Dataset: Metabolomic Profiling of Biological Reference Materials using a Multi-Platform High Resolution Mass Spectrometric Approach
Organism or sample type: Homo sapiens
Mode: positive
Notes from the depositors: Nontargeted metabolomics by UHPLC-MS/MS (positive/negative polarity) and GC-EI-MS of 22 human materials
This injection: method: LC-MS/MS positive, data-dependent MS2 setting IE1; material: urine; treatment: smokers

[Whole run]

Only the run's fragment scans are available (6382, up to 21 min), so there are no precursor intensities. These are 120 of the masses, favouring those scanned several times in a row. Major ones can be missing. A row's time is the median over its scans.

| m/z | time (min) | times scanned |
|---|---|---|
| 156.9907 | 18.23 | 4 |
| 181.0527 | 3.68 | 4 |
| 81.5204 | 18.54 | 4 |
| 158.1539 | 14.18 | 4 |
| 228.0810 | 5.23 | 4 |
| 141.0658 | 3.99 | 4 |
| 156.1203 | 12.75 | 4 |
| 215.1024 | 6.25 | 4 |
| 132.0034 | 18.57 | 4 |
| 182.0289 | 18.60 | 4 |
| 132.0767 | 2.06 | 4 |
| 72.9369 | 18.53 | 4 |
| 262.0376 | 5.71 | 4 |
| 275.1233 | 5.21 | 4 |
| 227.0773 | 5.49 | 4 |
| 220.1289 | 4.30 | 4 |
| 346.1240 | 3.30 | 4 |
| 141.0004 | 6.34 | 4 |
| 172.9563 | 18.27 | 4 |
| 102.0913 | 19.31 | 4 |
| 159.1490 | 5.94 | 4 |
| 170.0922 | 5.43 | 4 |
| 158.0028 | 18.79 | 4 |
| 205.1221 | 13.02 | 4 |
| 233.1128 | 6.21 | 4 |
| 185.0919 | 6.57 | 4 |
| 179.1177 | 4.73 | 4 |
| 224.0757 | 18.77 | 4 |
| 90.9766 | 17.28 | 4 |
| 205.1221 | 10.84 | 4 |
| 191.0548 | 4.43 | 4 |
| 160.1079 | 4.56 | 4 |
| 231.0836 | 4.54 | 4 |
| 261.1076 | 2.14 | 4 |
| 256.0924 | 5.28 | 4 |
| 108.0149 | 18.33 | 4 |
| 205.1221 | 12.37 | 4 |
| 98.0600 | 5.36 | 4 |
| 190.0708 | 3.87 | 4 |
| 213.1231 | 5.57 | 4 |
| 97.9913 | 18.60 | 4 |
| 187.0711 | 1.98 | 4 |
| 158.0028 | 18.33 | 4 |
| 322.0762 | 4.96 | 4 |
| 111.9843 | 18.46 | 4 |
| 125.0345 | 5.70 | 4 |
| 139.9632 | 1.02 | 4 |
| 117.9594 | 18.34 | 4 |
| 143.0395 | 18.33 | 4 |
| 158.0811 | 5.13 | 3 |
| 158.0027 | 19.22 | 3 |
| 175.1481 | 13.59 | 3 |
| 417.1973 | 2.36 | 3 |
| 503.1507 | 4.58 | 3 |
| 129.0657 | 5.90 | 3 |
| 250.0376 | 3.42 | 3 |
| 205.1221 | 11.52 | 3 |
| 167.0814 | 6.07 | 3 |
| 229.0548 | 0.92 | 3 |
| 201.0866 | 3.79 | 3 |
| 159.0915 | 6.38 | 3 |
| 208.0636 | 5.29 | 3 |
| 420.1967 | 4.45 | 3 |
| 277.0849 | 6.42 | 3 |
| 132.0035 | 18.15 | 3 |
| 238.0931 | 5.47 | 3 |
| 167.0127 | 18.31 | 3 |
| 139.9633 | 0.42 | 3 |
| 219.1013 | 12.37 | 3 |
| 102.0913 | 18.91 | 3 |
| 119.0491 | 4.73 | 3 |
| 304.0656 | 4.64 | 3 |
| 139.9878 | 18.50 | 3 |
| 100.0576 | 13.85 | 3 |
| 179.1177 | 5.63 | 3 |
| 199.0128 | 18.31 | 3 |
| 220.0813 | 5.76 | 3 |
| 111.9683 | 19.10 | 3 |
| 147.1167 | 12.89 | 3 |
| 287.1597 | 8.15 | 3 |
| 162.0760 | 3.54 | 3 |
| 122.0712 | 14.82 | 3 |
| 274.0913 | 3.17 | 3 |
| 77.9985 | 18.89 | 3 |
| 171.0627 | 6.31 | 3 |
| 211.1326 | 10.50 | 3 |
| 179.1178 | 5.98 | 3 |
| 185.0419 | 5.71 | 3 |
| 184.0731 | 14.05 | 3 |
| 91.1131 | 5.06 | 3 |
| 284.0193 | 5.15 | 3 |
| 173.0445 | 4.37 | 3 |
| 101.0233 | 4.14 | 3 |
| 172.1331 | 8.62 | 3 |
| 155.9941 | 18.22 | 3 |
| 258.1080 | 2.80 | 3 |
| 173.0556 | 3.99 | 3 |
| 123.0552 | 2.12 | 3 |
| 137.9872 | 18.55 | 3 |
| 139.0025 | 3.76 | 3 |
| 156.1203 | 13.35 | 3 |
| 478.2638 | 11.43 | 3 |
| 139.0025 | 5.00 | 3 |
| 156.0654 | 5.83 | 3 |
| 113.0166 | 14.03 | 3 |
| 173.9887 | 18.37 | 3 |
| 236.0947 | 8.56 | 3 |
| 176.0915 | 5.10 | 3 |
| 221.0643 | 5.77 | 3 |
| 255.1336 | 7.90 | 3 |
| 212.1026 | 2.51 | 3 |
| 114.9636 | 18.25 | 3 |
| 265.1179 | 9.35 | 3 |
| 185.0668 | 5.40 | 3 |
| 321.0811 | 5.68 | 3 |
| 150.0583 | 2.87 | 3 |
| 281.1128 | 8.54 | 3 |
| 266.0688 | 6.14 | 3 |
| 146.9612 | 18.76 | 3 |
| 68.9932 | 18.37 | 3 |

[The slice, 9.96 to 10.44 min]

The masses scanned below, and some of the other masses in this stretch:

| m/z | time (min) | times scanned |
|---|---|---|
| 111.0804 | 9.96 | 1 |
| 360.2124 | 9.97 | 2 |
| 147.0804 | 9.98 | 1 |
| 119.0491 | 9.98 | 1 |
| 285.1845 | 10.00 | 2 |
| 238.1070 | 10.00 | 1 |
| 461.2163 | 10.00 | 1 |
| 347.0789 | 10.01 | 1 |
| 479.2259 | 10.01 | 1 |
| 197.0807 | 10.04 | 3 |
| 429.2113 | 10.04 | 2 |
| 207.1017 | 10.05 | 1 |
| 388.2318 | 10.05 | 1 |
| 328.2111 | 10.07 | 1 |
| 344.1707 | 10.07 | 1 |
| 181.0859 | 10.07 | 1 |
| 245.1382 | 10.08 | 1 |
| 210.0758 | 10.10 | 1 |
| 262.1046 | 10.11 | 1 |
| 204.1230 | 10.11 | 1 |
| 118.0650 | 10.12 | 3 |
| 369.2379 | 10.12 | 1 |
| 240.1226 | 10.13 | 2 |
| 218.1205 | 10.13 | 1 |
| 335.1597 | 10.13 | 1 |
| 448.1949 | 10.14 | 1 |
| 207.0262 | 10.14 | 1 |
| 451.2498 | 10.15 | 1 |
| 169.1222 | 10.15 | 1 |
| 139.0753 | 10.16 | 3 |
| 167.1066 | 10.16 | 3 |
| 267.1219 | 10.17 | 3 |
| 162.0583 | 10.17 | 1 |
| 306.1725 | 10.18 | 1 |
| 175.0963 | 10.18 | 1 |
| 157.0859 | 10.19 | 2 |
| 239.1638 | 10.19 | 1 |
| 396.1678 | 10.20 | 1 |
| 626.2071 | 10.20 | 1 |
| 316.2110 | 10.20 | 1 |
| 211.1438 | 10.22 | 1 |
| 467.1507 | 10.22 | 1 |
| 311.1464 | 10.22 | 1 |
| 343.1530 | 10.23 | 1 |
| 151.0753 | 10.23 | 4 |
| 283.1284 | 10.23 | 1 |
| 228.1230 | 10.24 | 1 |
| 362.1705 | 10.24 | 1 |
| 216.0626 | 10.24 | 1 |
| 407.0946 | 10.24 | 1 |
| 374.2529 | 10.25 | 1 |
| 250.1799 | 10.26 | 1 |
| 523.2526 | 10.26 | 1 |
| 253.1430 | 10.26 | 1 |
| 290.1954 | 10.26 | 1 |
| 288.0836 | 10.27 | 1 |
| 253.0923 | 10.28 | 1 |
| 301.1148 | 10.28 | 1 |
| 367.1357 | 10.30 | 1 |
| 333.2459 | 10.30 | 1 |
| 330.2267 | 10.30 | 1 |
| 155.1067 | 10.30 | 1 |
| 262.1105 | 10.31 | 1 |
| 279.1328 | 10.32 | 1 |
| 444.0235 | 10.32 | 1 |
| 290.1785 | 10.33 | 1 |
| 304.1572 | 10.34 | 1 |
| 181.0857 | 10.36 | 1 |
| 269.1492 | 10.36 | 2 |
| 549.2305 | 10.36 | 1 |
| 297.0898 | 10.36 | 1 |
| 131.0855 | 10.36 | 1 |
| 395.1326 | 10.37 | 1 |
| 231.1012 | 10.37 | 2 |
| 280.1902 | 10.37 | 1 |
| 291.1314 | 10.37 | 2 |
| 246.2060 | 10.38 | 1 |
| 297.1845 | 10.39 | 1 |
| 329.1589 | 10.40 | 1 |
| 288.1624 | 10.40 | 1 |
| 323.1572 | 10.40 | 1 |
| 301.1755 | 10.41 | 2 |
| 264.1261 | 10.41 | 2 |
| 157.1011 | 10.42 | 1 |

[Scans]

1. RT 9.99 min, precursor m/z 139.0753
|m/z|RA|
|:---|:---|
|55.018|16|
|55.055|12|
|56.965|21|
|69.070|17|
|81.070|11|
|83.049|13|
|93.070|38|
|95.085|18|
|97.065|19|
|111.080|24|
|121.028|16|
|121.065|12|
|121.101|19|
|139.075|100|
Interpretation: Ion formula C8H11O2+; adduct and structure open. Confidence 1.00.

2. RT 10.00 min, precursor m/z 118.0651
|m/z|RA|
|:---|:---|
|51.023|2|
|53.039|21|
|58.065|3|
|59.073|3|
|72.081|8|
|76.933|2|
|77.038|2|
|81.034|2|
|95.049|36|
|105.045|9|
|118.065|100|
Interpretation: Ion formula C8H8N+; adduct and structure open.

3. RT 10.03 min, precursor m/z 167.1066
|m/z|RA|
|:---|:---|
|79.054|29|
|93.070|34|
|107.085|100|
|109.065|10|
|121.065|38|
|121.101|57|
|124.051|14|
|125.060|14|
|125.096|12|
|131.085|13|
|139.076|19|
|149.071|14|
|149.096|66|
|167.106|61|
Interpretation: Ion formula C10H15O2+; adduct and structure open. May be an in-source fragment. Confidence 1.00.

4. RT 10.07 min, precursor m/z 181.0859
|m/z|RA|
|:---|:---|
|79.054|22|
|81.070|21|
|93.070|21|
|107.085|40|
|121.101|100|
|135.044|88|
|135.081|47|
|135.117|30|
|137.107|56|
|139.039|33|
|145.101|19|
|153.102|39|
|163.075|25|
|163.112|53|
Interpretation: Likely formula C10H12O3 ([M+H]+, ion C10H13O3+). Confidence 0.82.

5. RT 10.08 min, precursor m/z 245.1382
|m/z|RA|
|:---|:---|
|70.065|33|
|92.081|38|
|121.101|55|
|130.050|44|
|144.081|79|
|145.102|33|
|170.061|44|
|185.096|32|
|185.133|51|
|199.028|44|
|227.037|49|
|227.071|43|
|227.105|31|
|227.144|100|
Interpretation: By mass alone: 144.081 C10H10N+, 121.101 C9H13+, 70.065 C4H8N+.

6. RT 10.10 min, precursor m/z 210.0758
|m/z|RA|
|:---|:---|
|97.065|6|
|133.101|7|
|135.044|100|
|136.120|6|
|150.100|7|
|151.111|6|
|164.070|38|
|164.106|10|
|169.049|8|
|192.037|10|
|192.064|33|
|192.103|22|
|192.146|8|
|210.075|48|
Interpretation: Likely formula C10H11NO4 ([M+H]+, ion C10H12NO4+). This scan alone may not settle the call. Confidence 0.91.
Candidates for C10H11NO4 [M+H]+, with the chance of each: (4-Hydroxyanilino)-oxobutanoic acid, O=C(O)CCC(=O)Nc1ccc(O)cc1 14%; 4-(2-amino-5-hydroxyphenyl)-4-oxobutanoic acid, Nc1ccc(O)cc1C(=O)CCC(=O)O 5%; 4-(2-hydroxyanilino)-4-oxobutanoic acid, O=C(O)CCC(=O)Nc1ccccc1O 3%; 4-(5-amino-2-hydroxyphenyl)-4-oxobutanoic acid, Nc1ccc(O)c(C(=O)CCC(=O)O)c1 3%; none of these 75%

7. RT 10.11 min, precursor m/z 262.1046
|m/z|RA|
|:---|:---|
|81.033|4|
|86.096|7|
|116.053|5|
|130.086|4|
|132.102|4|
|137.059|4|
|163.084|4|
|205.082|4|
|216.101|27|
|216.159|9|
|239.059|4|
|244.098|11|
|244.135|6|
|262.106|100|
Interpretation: Ion formula C12H17NNaO4+; adduct and structure open. Another ion of the same compound would help confirm this.

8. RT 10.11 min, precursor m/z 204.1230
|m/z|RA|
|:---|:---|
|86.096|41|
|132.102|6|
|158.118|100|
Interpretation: Ion formula C9H18NO4+; adduct and structure open. Confidence 1.00.

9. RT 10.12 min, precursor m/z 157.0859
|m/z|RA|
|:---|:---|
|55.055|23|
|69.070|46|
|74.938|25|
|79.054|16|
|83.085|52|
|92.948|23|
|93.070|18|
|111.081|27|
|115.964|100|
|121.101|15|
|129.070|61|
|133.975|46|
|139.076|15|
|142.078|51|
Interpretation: Likely formula C8H12O3 ([M+H]+, ion C8H13O3+).

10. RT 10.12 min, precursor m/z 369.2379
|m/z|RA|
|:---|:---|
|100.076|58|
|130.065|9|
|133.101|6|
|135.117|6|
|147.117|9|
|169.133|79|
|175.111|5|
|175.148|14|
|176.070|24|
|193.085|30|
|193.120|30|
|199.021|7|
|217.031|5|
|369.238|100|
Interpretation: Ion formula probably C19H33N2O5+. This scan alone may not settle the call. Confidence 0.85.

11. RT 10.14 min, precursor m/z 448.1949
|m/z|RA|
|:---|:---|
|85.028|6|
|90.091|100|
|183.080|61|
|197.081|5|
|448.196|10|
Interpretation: Ion formula probably C23H30NO8+. Confidence 0.52.

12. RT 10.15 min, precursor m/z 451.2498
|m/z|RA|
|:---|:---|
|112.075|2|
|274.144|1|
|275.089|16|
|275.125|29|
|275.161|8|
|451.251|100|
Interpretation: Ion formula probably C19H40NaO10+. Another ion of the same compound would help confirm this.

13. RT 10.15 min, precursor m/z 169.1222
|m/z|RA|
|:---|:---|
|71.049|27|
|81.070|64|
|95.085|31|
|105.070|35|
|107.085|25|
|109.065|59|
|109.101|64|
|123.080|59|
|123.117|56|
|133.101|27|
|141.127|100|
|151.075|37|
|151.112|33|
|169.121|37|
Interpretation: Ion formula C10H17O2+; adduct and structure open. Confidence 1.00.

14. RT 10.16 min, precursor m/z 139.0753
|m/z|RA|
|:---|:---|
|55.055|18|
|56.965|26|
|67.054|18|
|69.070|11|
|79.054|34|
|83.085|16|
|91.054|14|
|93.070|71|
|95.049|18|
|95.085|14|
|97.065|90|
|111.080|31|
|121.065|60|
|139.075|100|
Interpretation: Ion formula C8H11O2+; adduct and structure open. Confidence 1.00.

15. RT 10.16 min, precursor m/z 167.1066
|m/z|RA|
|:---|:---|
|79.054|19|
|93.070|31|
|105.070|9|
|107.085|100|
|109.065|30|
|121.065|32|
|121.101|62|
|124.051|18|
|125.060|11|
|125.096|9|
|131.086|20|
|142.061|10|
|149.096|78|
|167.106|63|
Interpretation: Likely formula C10H14O2 ([M+H]+, ion C10H15O2+). Confidence 0.77.

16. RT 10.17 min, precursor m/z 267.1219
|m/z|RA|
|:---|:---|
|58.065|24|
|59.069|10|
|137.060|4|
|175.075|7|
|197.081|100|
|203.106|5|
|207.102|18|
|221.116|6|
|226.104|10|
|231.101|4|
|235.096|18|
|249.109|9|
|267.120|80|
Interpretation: Losses from the precursor: CH4O to 235.096, C2H4O2 to 207.102. By mass alone: 58.065 C3H8N+.

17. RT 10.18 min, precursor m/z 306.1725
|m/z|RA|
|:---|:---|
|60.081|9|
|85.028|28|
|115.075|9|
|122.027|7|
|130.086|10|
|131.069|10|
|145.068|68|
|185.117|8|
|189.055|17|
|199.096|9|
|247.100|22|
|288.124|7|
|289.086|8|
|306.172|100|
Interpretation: Likely formula C14H27NO4S ([M+H]+, ion C14H28NO4S+). Confidence 0.75.
Candidates for C14H27NO4S [M+H]+, with the chance of each: CSCCCCCC(=O)OC(CC(=O)[O-])C[N+](C)(C)C (in silico) 21%; none of these 79%

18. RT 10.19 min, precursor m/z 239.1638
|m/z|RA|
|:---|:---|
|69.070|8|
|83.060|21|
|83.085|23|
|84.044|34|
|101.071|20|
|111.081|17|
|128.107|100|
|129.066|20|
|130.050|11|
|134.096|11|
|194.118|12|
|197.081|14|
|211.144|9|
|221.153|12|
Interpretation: Ion formula probably C14H23O3+. Much of the strong signal is not assigned to this ion.

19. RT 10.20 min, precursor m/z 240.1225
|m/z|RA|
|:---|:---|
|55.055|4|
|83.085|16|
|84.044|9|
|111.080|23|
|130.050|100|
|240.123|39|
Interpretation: Ion formula C12H18NO4+; adduct and structure open. Confidence 1.00.

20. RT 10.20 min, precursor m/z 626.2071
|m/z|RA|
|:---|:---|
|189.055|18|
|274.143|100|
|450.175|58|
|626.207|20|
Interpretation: Likely formula C28H35NO15 ([M+H]+, ion C28H36NO15+). Confidence 0.77.

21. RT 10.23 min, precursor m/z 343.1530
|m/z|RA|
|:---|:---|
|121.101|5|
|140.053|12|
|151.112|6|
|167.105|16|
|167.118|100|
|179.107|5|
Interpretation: By mass alone: 167.118 C9H15N2O+, 151.112 C10H15O+.

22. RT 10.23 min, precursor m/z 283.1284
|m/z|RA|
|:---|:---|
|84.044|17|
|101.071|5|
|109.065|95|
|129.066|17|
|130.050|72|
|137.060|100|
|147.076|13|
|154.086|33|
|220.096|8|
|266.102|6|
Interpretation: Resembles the [M+H]+ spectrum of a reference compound (CC=CC=CC(=O)NC(CCC(N)=O)C(=O)O, m/z 241.1183); the precursor differs by +C2H2O. Ion C13H19N2O5+, neutral C13H18N2O5. The scaffold is a hypothesis.

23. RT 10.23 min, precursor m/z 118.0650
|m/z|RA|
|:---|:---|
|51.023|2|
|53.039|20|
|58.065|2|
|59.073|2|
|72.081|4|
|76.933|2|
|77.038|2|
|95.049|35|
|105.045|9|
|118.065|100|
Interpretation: Ion formula C8H8N+; adduct and structure open.

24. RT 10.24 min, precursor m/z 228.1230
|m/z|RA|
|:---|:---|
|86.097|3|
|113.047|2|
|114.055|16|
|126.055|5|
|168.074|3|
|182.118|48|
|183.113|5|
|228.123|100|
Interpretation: Likely formula C11H17NO4 ([M+H]+, ion C11H18NO4+). Confidence 0.95. Class: Carboxylic acids and derivatives.
Candidates for C11H17NO4 [M+H]+, with the chance of each: 2-(2,6-dioxopiperidin-1-yl)-4-methylpentanoic acid, CC(C)CC(C(=O)O)N1C(=O)CCCC1=O 14%; 2-(2,6-dioxopiperidin-1-yl)-3-methylpentanoic acid, CCC(C)C(C(=O)O)N1C(=O)CCCC1=O 14%; 2-(2,6-dioxopiperidin-1-yl)hexanoic acid, CCCCC(C(=O)O)N1C(=O)CCCC1=O 8%; none of these 64%

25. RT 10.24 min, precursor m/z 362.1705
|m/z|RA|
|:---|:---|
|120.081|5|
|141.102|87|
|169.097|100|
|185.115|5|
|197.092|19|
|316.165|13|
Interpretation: Likely formula C18H23N3O5 ([M+H]+, ion C18H24N3O5+). Confidence 0.76.
Candidates for C18H23N3O5 [M+H]+, with the chance of each: CC(C)C1N=C(O)C(CC(=O)NC(Cc2ccccc2)C(=O)O)N=C1O (in silico) 14%; none of these 86%

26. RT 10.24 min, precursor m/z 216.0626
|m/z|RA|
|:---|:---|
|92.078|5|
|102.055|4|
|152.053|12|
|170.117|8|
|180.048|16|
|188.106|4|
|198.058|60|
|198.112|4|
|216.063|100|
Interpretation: By mass alone: 102.055 C4H8NO2+.

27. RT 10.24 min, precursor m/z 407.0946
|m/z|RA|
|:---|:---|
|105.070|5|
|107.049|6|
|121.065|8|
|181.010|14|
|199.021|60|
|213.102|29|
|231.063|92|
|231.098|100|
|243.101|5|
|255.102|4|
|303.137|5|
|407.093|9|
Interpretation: Likely formula C17H20O10 ([M+Na]+, ion C17H20NaO10+). Confidence 0.89.

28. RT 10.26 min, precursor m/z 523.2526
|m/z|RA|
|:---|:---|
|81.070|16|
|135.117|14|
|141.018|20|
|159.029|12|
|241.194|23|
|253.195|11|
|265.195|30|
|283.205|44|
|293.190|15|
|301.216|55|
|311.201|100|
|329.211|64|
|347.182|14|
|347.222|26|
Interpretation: Likely formula C27H38O10 ([M+H]+, ion C27H39O10+). Confidence 0.79.
Candidates for C27H40O11 [M+H-H2O]+, with the chance of each: Tetrahydroaldosterone-3-glucuronide, CC12CCC(OC3OC(C(=O)O)C(O)C(O)C3O)CC1CCC1C2C2CC3(C(O)O2)C(C(=O)CO)CCC13 14%; none of these 86%

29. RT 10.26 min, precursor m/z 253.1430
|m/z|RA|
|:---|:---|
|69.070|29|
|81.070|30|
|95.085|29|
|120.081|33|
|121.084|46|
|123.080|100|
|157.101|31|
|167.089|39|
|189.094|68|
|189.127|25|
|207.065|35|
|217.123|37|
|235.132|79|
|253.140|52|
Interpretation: Losses from the precursor: H2O to 235.132, 2 H2O to 217.123, CH2O2 + H2O to 189.127. By mass alone: 123.080 C8H11O+, 120.081 C8H10N+, 95.085 C7H11+, 81.070 C6H9+, 69.070 C5H9+.

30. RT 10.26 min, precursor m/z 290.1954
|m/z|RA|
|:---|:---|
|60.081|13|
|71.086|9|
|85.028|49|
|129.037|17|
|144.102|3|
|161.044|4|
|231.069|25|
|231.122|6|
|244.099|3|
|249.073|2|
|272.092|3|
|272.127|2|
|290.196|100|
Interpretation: Level 3: CAR 7:0;O | C14H27NO5 | [M+H]+.

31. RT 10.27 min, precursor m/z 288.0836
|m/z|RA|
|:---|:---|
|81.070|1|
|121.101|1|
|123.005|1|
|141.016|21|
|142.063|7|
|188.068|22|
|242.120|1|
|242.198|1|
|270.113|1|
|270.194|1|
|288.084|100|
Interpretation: [M+Na]+ of C13H15NO5, probably N-succinyl-phenylalanine, O=C(O)CCC(=O)NC(Cc1ccccc1)C(=O)O. Confidence 0.79.
Candidates for C13H15NO5 [M+Na]+, with the chance of each: N-succinyl-phenylalanine, O=C(O)CCC(=O)NC(Cc1ccccc1)C(=O)O 79%; none of these 21%

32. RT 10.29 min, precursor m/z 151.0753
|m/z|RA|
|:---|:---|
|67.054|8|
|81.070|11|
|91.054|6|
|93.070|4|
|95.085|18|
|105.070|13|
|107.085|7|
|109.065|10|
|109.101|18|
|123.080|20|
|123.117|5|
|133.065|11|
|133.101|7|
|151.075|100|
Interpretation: Ion formula C9H11O2+; adduct and structure open. Confidence 1.00.

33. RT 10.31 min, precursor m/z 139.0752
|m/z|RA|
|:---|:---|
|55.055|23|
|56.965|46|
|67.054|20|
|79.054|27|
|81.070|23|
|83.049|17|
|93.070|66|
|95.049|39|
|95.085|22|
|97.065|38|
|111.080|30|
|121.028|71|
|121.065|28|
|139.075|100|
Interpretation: Ion formula C8H11O2+; adduct and structure open. Confidence 1.00.

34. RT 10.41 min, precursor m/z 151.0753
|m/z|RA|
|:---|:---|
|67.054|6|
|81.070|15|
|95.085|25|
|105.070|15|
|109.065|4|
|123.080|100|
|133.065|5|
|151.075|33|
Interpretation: Ion formula C9H11O2+; adduct and structure open. Confidence 1.00.

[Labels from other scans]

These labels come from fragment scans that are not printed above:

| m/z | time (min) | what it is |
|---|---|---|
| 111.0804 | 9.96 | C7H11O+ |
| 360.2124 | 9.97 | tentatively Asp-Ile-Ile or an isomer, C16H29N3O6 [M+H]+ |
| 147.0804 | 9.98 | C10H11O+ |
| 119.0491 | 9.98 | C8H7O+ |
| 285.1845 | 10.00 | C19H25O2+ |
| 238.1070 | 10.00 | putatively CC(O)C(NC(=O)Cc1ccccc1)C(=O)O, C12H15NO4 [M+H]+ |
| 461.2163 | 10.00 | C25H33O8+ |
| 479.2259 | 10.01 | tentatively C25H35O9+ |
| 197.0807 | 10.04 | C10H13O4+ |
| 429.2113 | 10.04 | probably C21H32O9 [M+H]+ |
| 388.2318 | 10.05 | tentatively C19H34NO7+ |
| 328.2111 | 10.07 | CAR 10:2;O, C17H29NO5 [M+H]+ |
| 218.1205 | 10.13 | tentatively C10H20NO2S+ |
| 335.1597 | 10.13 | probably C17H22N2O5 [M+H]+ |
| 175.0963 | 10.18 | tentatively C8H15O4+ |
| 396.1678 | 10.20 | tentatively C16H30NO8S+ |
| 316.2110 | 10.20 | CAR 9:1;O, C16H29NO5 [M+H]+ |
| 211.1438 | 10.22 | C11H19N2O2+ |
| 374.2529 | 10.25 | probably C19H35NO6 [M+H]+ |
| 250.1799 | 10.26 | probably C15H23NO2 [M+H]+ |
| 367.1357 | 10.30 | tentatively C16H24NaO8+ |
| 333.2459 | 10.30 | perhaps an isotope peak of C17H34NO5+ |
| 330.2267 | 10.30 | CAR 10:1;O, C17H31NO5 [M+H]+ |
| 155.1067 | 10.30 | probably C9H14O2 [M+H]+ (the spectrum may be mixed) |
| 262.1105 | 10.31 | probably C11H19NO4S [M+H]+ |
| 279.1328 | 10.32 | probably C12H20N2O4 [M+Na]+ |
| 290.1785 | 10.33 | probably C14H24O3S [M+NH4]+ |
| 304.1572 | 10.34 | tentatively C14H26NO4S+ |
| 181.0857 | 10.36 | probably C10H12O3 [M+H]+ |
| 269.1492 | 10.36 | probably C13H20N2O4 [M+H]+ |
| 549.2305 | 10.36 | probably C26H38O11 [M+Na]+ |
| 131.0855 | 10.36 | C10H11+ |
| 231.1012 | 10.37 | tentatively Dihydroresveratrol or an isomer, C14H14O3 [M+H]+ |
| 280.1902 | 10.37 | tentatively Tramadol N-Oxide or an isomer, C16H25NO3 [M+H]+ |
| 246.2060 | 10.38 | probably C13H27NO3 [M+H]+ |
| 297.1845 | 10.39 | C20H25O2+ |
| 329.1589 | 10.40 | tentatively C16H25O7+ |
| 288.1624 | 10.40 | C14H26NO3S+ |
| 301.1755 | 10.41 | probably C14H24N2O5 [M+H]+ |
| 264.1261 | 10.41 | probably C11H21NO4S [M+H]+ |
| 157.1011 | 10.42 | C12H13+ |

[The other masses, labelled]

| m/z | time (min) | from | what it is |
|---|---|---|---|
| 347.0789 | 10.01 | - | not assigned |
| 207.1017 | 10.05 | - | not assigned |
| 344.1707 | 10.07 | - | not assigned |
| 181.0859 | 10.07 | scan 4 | probably C10H12O3 [M+H]+ |
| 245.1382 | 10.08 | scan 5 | not assigned |
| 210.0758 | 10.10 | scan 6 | probably C10H11NO4 [M+H]+ |
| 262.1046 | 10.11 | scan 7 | probably C12H17NNaO4+ |
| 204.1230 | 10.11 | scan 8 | C9H18NO4+ |
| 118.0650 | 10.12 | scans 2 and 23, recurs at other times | probably C8H8N+ (perhaps background, or a peak's tail) |
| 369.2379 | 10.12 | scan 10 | tentatively C19H33N2O5+ |
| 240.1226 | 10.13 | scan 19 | C12H18NO4+ |
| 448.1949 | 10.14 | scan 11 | tentatively C23H30NO8+ |
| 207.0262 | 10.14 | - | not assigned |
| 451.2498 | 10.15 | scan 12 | tentatively C19H40NaO10+ |
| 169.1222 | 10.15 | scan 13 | C10H17O2+ |
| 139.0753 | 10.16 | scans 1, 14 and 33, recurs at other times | C8H11O2+ (perhaps background, or a peak's tail) |
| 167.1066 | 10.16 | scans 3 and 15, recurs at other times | probably C10H14O2 [M+H]+ (perhaps background, or a peak's tail) |
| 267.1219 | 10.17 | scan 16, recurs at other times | not assigned (perhaps background, or a peak's tail) |
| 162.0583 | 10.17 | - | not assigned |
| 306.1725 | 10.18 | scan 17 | probably C14H27NO4S [M+H]+ |
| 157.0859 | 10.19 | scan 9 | probably C8H12O3 [M+H]+ |
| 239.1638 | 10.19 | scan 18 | tentatively C14H23O3+ (the spectrum may be mixed) |
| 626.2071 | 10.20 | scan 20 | probably C28H35NO15 [M+H]+ |
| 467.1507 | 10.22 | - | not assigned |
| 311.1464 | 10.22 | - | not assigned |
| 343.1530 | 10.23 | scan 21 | not assigned |
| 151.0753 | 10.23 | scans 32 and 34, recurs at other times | C9H11O2+ (perhaps background, or a peak's tail) |
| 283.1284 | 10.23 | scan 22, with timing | probably [M+NH4]+ of the molecule that gives 288.0836 (likely N-succinyl-phenylalanine) |
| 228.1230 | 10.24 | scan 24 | probably C11H17NO4 [M+H]+ |
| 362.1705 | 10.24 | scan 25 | probably C18H23N3O5 [M+H]+ |
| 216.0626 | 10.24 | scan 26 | not assigned |
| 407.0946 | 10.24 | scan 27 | probably C17H20O10 [M+Na]+ |
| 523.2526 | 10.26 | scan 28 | probably C27H38O10 [M+H]+ |
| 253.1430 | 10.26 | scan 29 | not assigned |
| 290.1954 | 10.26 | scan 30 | CAR 7:0;O, C14H27NO5 [M+H]+ |
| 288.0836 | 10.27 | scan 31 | likely N-succinyl-phenylalanine, C13H15NO5 [M+Na]+ |
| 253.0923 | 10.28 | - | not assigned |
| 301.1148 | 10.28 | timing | probably [M+2Na-H]+ of the molecule that gives 279.1328 (C12H20N2O4) |
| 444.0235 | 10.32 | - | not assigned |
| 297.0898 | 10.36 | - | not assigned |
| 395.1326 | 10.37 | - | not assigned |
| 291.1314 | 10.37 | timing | probably [M+Na]+ of the molecule that gives 269.1492 (C13H20N2O4) |
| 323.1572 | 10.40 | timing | probably [M+Na]+ of the molecule that gives 301.1755 (C14H24N2O5) |

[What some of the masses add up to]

- At 10.27 min, 2 masses probably come from one molecule, likely N-succinyl-phenylalanine (C13H15NO5): 288.0836 [M+Na]+ and 283.1284 [M+NH4]+.
- At 10.32 min, 2 masses probably come from one molecule, C12H20N2O4: 279.1328 [M+Na]+ and 301.1148 [M+2Na-H]+.
- At 10.36 min, 2 masses probably come from one molecule, C13H20N2O4: 269.1492 [M+H]+ and 291.1314 [M+Na]+.
- At 10.41 min, 2 masses probably come from one molecule, C14H24N2O5: 301.1755 [M+H]+ and 323.1572 [M+Na]+.